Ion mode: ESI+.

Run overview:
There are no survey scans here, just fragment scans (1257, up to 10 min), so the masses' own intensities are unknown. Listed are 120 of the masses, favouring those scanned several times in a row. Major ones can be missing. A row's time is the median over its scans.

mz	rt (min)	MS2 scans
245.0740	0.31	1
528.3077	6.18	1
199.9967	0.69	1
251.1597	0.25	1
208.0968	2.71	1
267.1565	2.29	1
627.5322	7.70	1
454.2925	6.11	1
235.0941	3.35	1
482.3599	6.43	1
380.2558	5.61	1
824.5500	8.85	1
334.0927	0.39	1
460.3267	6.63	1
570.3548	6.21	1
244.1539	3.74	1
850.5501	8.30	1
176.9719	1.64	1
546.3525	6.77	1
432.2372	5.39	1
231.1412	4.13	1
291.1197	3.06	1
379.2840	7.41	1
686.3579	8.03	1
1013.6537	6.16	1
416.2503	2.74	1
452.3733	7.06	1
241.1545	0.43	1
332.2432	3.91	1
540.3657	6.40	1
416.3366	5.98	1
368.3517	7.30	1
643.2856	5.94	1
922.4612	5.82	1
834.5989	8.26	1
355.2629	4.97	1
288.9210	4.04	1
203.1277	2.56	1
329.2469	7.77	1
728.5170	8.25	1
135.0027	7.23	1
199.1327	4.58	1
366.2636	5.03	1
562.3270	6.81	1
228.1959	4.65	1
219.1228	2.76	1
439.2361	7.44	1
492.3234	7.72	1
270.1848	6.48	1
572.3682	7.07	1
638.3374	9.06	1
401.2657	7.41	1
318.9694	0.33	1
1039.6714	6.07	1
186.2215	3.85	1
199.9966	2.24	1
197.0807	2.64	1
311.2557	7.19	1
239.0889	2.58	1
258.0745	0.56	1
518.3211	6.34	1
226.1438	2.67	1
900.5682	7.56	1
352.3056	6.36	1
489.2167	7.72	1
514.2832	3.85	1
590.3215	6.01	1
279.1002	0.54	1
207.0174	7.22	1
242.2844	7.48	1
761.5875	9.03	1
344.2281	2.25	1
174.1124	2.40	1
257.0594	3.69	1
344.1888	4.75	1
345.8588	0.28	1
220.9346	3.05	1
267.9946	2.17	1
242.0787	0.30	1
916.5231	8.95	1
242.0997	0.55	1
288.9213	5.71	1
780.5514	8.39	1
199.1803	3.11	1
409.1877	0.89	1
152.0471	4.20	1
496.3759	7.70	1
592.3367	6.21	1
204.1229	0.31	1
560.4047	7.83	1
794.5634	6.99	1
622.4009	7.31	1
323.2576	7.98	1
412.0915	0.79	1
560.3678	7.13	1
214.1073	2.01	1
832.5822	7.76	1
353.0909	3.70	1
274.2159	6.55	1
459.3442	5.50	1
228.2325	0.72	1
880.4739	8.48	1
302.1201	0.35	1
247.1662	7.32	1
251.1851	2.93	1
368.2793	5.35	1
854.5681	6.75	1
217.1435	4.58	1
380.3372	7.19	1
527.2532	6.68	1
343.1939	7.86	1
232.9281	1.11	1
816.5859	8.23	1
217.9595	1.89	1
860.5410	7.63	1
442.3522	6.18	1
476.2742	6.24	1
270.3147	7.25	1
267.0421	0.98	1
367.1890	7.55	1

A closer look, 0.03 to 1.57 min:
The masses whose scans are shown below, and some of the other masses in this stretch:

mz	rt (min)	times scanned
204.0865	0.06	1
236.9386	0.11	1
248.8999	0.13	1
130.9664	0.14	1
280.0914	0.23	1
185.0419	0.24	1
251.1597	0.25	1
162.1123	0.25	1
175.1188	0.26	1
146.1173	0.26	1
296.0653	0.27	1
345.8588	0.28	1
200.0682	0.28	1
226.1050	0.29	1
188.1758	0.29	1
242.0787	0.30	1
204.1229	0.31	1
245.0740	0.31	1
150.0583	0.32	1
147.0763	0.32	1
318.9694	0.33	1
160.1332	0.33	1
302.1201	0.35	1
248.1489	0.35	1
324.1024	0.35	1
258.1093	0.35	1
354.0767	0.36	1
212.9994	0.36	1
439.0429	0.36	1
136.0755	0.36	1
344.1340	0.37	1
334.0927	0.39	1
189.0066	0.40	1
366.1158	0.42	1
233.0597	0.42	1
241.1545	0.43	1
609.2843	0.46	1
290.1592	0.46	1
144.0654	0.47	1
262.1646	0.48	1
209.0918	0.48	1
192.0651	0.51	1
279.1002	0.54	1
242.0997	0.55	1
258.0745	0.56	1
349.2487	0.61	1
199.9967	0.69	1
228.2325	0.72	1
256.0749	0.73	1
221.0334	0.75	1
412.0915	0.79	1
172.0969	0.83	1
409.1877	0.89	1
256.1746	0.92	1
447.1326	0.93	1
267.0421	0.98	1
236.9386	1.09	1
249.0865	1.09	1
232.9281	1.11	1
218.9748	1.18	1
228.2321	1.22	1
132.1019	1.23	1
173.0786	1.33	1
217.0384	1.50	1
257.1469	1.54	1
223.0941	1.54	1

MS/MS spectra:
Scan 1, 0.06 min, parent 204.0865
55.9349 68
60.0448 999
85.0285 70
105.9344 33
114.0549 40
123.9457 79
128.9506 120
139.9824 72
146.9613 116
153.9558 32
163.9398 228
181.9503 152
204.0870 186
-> Composition C8H14NO5+; not identified further. This ion alone may not settle the call.
Peaks:
- m/z 60.0448 C2H6NO+
- m/z 85.0285 C4H5O2+
- m/z 114.0549 C5H8NO2+ loss of C3H6O3
- m/z 204.0870 C8H14NO5+ (precursor)

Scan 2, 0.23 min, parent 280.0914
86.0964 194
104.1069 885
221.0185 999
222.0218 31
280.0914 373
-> Best structure, with high confidence: Glycero-3-phosphocholine, C[N+](C)(C)CCOP(=O)([O-])OCC(O)CO (C8H20NO6P, [M+Na]+).
Peaks:
- m/z 86.0964 C5H12N+
- m/z 104.1069 C5H14NO+ choline
- m/z 221.0185 C5H11NaO6P+ from *CCOP(=O)([O-])OCC(O)CO
- m/z 280.0914 C8H20NNaO6P+ (precursor)
Candidates for C8H20NO6P [M+Na]+, with the chance of each:
- Glycero-3-phosphocholine, C[N+](C)(C)CCOP(=O)([O-])OCC(O)CO: 98%
- none of these: 2%

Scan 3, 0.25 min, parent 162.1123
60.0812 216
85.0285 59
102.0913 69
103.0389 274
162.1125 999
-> Composition C7H16NO3+; not identified further.
Peaks:
- m/z 60.0812 C3H10N+
- m/z 85.0285 C4H5O2+
- m/z 102.0913 C5H12NO+ loss of C2H4O2
- m/z 103.0389 C4H7O3+ loss of C3H9N
- m/z 162.1125 C7H16NO3+ (precursor)

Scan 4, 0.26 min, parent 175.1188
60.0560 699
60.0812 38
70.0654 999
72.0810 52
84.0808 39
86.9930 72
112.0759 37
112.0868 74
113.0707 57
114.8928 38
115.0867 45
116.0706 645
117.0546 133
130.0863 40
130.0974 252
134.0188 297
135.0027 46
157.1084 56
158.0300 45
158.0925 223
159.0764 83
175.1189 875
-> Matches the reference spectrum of Arginine. Formula C6H14N4O2, ion [M+H]+, structure N=C(N)NCCCC(N)C(=O)O.
Peaks:
- m/z 70.0654 C4H8N+
- m/z 72.0810 C4H10N+
- m/z 112.0868 C5H10N3+ loss of CH5NO2
- m/z 113.0707 C5H9N2O+ loss of CH6N2O
- m/z 115.0867 C5H11N2O+ loss of CH4N2O
- m/z 116.0706 C5H10NO2+ from *CCCC(N)C(=O)O
- m/z 130.0974 C5H12N3O+ loss of CH3NO
- m/z 157.1084 C6H13N4O+ loss of H2O
- m/z 158.0925 C6H12N3O2+ loss of NH3
- m/z 175.1189 C6H15N4O2+ (precursor)

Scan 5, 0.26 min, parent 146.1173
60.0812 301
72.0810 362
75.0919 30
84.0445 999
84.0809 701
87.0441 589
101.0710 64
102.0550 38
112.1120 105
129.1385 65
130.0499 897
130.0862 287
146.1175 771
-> Composition C7H16NO2+; not identified further.
Peaks:
- m/z 60.0812 C3H10N+ loss of C4H6O2
- m/z 72.0810 C4H10N+ loss of C3H6O2
- m/z 84.0445 C4H6NO+
- m/z 84.0809 C5H10N+ loss of C2H6O2
- m/z 87.0441 C4H7O2+ loss of C3H9N
- m/z 130.0862 C6H12NO2+ loss of CH4
- m/z 146.1175 C7H16NO2+ (precursor)

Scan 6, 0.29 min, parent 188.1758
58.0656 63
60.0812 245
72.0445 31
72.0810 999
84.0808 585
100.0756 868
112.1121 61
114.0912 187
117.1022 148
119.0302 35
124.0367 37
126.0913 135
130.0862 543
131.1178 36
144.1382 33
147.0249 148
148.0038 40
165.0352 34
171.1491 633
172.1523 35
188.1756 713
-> C9H21N3O, [M+H]+: N1-Acetylspermidine or an isomer (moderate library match). CC(=O)NCCCNCCCCN.
Peaks:
- m/z 58.0656 C3H8N+
- m/z 72.0445 C3H6NO+
- m/z 72.0810 C4H10N+
- m/z 84.0808 C5H10N+
- m/z 100.0756 C5H10NO+ loss of C4H12N2
- m/z 112.1121 C7H14N+ loss of C2H8N2O
- m/z 114.0912 C6H12NO+ loss of C3H10N2
- m/z 117.1022 C5H13N2O+ loss of C4H9N
- m/z 131.1178 C6H15N2O+ loss of C3H7N
- m/z 171.1491 C9H19N2O+ loss of NH3
- m/z 188.1756 C9H22N3O+ (precursor)

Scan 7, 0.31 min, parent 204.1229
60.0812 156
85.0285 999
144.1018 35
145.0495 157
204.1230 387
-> Composition C9H18NO4+; not identified further.
Peaks:
- m/z 60.0812 C3H10N+
- m/z 85.0285 C4H5O2+
- m/z 145.0495 C6H9O4+ loss of C3H9N
- m/z 204.1230 C9H18NO4+ (precursor)

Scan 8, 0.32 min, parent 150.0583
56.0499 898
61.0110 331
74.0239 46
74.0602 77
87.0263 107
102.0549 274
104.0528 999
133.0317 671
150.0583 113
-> [M+H]+ of Methionine (C5H11NO2S); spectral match. CSCCC(N)C(=O)O.
Peaks:
- m/z 56.0499 C3H6N+ loss of C2H6O2S
- m/z 61.0110 C2H5S+ loss of C3H7NO2
- m/z 74.0239 C2H4NO2+ loss of C3H8S
- m/z 74.0602 C3H8NO+ loss of C2H4OS
- m/z 87.0263 C4H7S+ loss of CH5NO2
- m/z 102.0549 C4H8NO2+ loss of CH4S
- m/z 104.0528 C4H10NS+ loss of CH2O2
- m/z 133.0317 C5H9O2S+ loss of NH3
- m/z 150.0583 C5H12NO2S+ (precursor)

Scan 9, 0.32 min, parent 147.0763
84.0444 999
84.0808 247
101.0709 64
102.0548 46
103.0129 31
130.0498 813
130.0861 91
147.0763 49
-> [M+H]+, C5H10N2O3, C(N)(=O)CCC(N)C(=O)O, Glutamine [level 2].
Peaks:
- m/z 84.0444 C4H6NO+ loss of CH5NO2
- m/z 101.0709 C4H9N2O+ loss of CH2O2
- m/z 102.0548 C4H8NO2+ loss of CH3NO
- m/z 130.0498 C5H8NO3+ loss of NH3
- m/z 147.0763 C5H11N2O3+ (precursor)

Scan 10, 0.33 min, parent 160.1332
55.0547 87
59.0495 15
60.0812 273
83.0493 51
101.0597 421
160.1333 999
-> Composition C8H18NO2+; not identified further.
Peaks:
- m/z 55.0547 C4H7+
- m/z 60.0812 C3H10N+
- m/z 83.0493 C5H7O+
- m/z 101.0597 C5H9O2+ loss of C3H9N
- m/z 160.1333 C8H18NO2+ (precursor)

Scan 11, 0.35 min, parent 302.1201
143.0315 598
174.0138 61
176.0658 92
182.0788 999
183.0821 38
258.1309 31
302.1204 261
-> Level 3: C11H21NO7 | [M+Na]+ | CC(C)C(NC(C=O)C(O)C(O)C(O)CO)C(=O)O or isomer.
Peaks:
- m/z 143.0315 C4H8NaO4+
- m/z 182.0788 C7H13NNaO3+
- m/z 258.1309 C10H21NNaO5+ loss of CO2
- m/z 302.1204 C11H21NNaO7+ (precursor)

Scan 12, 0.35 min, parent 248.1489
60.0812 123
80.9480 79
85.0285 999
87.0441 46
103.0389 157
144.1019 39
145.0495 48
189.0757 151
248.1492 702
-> CAR 4:0;O, C11H21NO5, [M+H]+ (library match).
Peaks:
- m/z 60.0812 C3H10N+
- m/z 85.0285 C4H5O2+
- m/z 103.0389 C4H7O3+
- m/z 144.1019 C7H14NO2+
- m/z 189.0757 C8H13O5+ loss of C3H9N
- m/z 248.1492 C11H22NO5+ (precursor)

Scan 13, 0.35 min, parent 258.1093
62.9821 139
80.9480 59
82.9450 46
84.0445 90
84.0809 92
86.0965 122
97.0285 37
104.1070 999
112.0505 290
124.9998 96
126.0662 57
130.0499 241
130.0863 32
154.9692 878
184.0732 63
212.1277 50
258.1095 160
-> Composition C8H21NO6P+; not identified further.
Peaks:
- m/z 84.0445 C4H6NO+
- m/z 84.0809 C5H10N+
- m/z 86.0965 C5H12N+
- m/z 104.1070 C5H14NO+
- m/z 124.9998 C2H6O4P+
- m/z 130.0499 C5H8NO3+
- m/z 184.0732 C5H15NO4P+ loss of C3H6O2
- m/z 258.1095 C8H21NO6P+ (precursor)

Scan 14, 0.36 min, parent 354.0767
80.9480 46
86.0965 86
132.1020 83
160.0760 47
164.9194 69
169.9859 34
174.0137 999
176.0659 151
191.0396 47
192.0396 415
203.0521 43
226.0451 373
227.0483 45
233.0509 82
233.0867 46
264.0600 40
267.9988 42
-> Losses from the precursor: C6H12O6 to 174.0137. By mass alone: 132.1020 C6H14NO2+, 86.0965 C5H12N+. No confident formula. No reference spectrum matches.

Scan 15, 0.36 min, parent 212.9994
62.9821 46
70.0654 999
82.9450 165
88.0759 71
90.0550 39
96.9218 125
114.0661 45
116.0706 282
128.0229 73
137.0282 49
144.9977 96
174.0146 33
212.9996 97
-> No confident formula. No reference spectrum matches.

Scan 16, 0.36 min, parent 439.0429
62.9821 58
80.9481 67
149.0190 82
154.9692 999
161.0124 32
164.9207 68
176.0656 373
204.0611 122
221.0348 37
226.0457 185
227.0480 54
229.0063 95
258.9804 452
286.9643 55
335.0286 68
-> Losses from the precursor: C6H12O6 to 258.9804. No confident formula. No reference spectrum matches.

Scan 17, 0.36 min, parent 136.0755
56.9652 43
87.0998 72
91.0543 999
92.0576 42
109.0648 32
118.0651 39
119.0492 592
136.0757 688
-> Composition C8H10NO+; not identified further.
Peaks:
- m/z 91.0543 C7H7+ loss of CH3NO
- m/z 119.0492 C8H7O+ loss of NH3
- m/z 136.0757 C8H10NO+ (precursor)

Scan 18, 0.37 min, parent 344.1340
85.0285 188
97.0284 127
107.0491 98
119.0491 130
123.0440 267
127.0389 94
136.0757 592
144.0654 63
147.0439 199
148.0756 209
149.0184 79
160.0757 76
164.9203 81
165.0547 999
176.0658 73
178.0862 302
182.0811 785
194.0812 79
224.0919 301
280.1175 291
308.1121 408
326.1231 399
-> Composition C15H22NO8+; not identified further. Class: Carboxylic acids and derivatives.
Peaks:
- m/z 85.0285 C4H5O2+
- m/z 97.0284 C5H5O2+
- m/z 107.0491 C7H7O+
- m/z 119.0491 C8H7O+
- m/z 123.0440 C7H7O2+
- m/z 127.0389 C6H7O3+
- m/z 136.0757 C8H10NO+
- m/z 144.0654 C6H10NO3+
- m/z 147.0439 C9H7O2+
- m/z 148.0756 C9H10NO+
- m/z 160.0757 C10H10NO+
- m/z 165.0547 C9H9O3+
- m/z 178.0862 C10H12NO2+
- m/z 182.0811 C9H12NO3+
- m/z 194.0812 C10H12NO3+
- m/z 224.0919 C11H14NO4+
- m/z 280.1175 C14H18NO5+ loss of CH2O2 + H2O
- m/z 308.1121 C15H18NO6+ loss of 2 H2O
- m/z 326.1231 C15H20NO7+ loss of H2O

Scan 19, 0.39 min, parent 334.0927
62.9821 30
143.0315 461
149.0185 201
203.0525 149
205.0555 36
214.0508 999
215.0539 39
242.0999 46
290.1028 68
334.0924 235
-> Ion C11H21NNaO7S+, likely [M+Na]+ of C11H21NO7S; structure open.
Peaks:
- m/z 143.0315 C4H8NaO4+
- m/z 203.0525 C6H12NaO6+
- m/z 214.0508 C7H13NNaO3S+
- m/z 242.0999 C9H17NNaO5+ loss of C2H4O2S
- m/z 290.1028 C10H21NNaO5S+ loss of CO2
- m/z 334.0924 C11H21NNaO7S+ (precursor)
Candidates for C11H21NO7S [M+Na]+, with the chance of each:
- CSCCC(NC(C=O)C(O)C(O)C(O)CO)C(=O)O (in silico): 12%
- none of these: 88%

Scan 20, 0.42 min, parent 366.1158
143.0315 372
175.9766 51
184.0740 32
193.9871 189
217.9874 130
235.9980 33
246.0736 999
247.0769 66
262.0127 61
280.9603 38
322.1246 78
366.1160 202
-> Tentative composition C15H21NNaO8+. A better scan would help confirm this.
Peaks:
- m/z 143.0315 C4H8NaO4+
- m/z 246.0736 C11H13NNaO4+
- m/z 366.1160 C15H21NNaO8+ (precursor)

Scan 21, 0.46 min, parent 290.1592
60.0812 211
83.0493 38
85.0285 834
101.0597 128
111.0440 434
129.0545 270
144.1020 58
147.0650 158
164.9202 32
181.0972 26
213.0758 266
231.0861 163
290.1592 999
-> Lipid CAR 6:1;O2 (C13H23NO6, [M+H]+), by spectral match.
Peaks:
- m/z 60.0812 C3H10N+
- m/z 83.0493 C5H7O+
- m/z 85.0285 C4H5O2+
- m/z 101.0597 C5H9O2+
- m/z 111.0440 C6H7O2+
- m/z 129.0545 C6H9O3+
- m/z 144.1020 C7H14NO2+
- m/z 213.0758 C10H13O5+
- m/z 231.0861 C10H15O6+ loss of C3H9N
- m/z 290.1592 C13H24NO6+ (precursor)

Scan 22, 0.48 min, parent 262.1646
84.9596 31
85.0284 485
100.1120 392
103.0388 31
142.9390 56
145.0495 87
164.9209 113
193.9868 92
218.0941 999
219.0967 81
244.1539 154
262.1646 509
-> acylcarnitine; CAR 5:0;O; C12H23NO5; [M+H]+. The places of the oxygens and of any double bond are not determined.
Peaks:
- m/z 85.0284 C4H5O2+
- m/z 100.1120 C6H14N+
- m/z 145.0495 C6H9O4+
- m/z 244.1539 C12H22NO4+ loss of H2O
- m/z 262.1646 C12H24NO5+ (precursor)

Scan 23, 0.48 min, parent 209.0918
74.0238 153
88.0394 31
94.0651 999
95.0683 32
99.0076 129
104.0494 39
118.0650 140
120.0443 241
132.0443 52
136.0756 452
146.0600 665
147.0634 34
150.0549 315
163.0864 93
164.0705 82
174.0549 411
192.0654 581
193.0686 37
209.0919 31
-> Kynurenine, C10H12N2O3, [M+H]+, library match (level 2). SMILES Nc1ccccc1C(=O)CC(N)C(=O)O.
Peaks:
- m/z 74.0238 C2H4NO2+
- m/z 88.0394 C3H6NO2+
- m/z 94.0651 C6H8N+ from *c1ccccc1N
- m/z 99.0076 C4H3O3+
- m/z 104.0494 C7H6N+
- m/z 118.0650 C8H8N+ loss of C2H5NO3
- m/z 120.0443 C7H6NO+ from *C(=O)c1ccccc1N
- m/z 132.0443 C8H6NO+ loss of C2H7NO2
- m/z 136.0756 C8H10NO+ from *CC(=O)c1ccccc1N
- m/z 146.0600 C9H8NO+ loss of CH5NO2
- m/z 150.0549 C8H8NO2+ loss of C2H5NO
- m/z 163.0864 C9H11N2O+ loss of CH2O2
- m/z 164.0705 C9H10NO2+ loss of CH3NO
- m/z 174.0549 C10H8NO2+ loss of H2O + NH3
- m/z 192.0654 C10H10NO3+ loss of NH3
- m/z 209.0919 C10H13N2O3+ (precursor)

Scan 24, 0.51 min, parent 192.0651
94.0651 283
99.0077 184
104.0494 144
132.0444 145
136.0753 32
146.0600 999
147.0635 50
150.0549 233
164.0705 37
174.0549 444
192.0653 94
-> Appears at about the same time as scan 23, and the two masses fit one molecule, C10H12N2O3, as [M+H]+ there and [M+H-NH3]+ here. That would make the ion C10H10NO3+.
Peaks:
- m/z 94.0651 C6H8N+ loss of C4H2O3
- m/z 99.0077 C4H3O3+ loss of C6H7N
- m/z 104.0494 C7H6N+ loss of C3H4O3
- m/z 132.0444 C8H6NO+ loss of C2H4O2
- m/z 146.0600 C9H8NO+ loss of CH2O2
- m/z 150.0549 C8H8NO2+ loss of C2H2O
- m/z 174.0549 C10H8NO2+ loss of H2O
- m/z 192.0653 C10H10NO3+ (precursor)

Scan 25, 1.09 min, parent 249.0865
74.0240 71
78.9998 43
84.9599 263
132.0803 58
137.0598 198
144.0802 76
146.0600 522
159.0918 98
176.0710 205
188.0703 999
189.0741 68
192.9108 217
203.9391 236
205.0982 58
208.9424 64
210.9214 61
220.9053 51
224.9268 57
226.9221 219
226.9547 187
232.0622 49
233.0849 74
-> Ion C12H13N2O4+, likely [M+H]+ of C12H12N2O4; structure open. A better scan would help confirm this.
Peaks:
- m/z 74.0240 C2H4NO2+
- m/z 132.0803 C9H10N+
- m/z 137.0598 C8H9O2+
- m/z 144.0802 C10H10N+
- m/z 146.0600 C9H8NO+
- m/z 159.0918 C10H11N2+ loss of C2H2O4
- m/z 176.0710 C10H10NO2+ loss of C2H3NO2
- m/z 188.0703 C11H10NO2+ loss of CH3NO2
Candidates for C12H12N2O4 [M+H]+, with the chance of each:
- 2-(carboxyamino)-3-(1H-indol-3-yl)propanoic acid, O=C(O)NC(Cc1c[nH]c2ccccc12)C(=O)O: 16%
- none of these: 84%

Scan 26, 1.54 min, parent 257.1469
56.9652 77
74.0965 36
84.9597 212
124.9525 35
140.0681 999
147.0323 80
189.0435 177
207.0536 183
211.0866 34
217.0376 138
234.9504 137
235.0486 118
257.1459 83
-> Composition C10H22N2NaO4+; not identified further. A better scan would help confirm this.
Peaks:
- m/z 140.0681 C5H11NNaO2+
- m/z 257.1459 C10H22N2NaO4+ (precursor)

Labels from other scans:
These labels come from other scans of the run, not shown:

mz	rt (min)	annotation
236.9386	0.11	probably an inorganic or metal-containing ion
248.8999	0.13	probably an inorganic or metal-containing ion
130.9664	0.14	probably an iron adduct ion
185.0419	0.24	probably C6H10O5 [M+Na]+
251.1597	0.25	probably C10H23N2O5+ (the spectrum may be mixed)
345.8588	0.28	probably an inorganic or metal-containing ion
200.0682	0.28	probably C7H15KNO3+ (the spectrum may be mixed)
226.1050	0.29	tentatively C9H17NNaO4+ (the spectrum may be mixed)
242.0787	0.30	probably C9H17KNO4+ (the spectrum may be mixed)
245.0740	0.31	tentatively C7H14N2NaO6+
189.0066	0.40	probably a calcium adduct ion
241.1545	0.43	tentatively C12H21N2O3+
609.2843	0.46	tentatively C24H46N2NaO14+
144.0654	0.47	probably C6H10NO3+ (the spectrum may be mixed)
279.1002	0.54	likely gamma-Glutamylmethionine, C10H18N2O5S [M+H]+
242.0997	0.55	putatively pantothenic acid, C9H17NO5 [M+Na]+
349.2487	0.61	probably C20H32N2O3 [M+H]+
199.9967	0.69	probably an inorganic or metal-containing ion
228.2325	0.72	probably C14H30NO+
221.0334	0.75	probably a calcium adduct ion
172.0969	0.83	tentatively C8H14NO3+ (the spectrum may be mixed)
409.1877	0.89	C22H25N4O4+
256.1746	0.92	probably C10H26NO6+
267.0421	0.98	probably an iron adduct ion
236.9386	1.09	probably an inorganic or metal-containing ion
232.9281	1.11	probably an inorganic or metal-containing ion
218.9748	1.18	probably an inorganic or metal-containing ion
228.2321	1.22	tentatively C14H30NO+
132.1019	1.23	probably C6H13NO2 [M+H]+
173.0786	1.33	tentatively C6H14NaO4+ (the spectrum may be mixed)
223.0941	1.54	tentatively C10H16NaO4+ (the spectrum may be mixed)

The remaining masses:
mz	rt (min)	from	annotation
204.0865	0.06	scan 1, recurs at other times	probably C8H14NO5+ (perhaps background, or a peak's tail)
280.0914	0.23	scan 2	Glycero-3-phosphocholine, C8H20NO6P [M+Na]+
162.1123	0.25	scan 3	C7H16NO3+
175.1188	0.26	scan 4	putatively Arginine, C6H14N4O2 [M+H]+
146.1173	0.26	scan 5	C7H16NO2+
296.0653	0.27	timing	probably [M+K]+ of the molecule that gives 280.0914 (Glycero-3-phosphocholine)
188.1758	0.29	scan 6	tentatively N1-Acetylspermidine or an isomer, C9H21N3O [M+H]+
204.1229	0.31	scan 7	C9H18NO4+
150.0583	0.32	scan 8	putatively Methionine, C5H11NO2S [M+H]+
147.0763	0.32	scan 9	putatively Glutamine, C5H10N2O3 [M+H]+
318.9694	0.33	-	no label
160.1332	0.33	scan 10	C8H18NO2+
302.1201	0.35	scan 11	tentatively CC(C)C(NC(C=O)C(O)C(O)C(O)CO)C(=O)O or an isomer, C11H21NO7 [M+Na]+
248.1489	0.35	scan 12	putatively CAR 4:0;O, C11H21NO5 [M+H]+
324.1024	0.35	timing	probably [M+2Na-H]+ of the molecule that gives 302.1201 (tentatively CC(C)C(NC(C=O)C(O)C(O)C(O)CO)C(=O)O or an isomer)
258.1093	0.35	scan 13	C8H21NO6P+
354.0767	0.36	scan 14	no label
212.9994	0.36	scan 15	no label
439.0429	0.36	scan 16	no label
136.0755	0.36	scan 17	C8H10NO+
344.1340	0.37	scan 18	C15H22NO8+
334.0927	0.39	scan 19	probably C11H21NO7S [M+Na]+
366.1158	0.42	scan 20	tentatively C15H21NNaO8+
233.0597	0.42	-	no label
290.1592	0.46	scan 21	putatively CAR 6:1;O2, C13H23NO6 [M+H]+
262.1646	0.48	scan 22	CAR 5:0;O, C12H23NO5 [M+H]+
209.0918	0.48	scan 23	putatively Kynurenine, C10H12N2O3 [M+H]+
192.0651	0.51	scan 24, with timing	probably [M+H-NH3]+ of the molecule that gives 209.0918 (putatively Kynurenine)
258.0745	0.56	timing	probably [M+K]+ of the molecule that gives 242.0997 (putatively pantothenic acid)
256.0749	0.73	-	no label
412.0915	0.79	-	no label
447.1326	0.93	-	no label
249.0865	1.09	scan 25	probably C12H12N2O4 [M+H]+
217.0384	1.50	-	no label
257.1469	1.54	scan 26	probably C10H22N2NaO4+

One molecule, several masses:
- At 0.23 min, 2 masses probably come from one molecule, Glycero-3-phosphocholine (C8H20NO6P): 280.0914 [M+Na]+ and 296.0653 [M+K]+.
- At 0.35 min, 2 masses probably come from one molecule, tentatively CC(C)C(NC(C=O)C(O)C(O)C(O)CO)C(=O)O or an isomer (C11H21NO7): 302.1201 [M+Na]+ and 324.1024 [M+2Na-H]+.
- At 0.48 min, 2 masses probably come from one molecule, putatively Kynurenine (C10H12N2O3): 209.0918 [M+H]+ and 192.0651 [M+H-NH3]+.
- At 0.55 min, 2 masses probably come from one molecule, putatively pantothenic acid (C9H17NO5): 242.0997 [M+Na]+ and 258.0745 [M+K]+.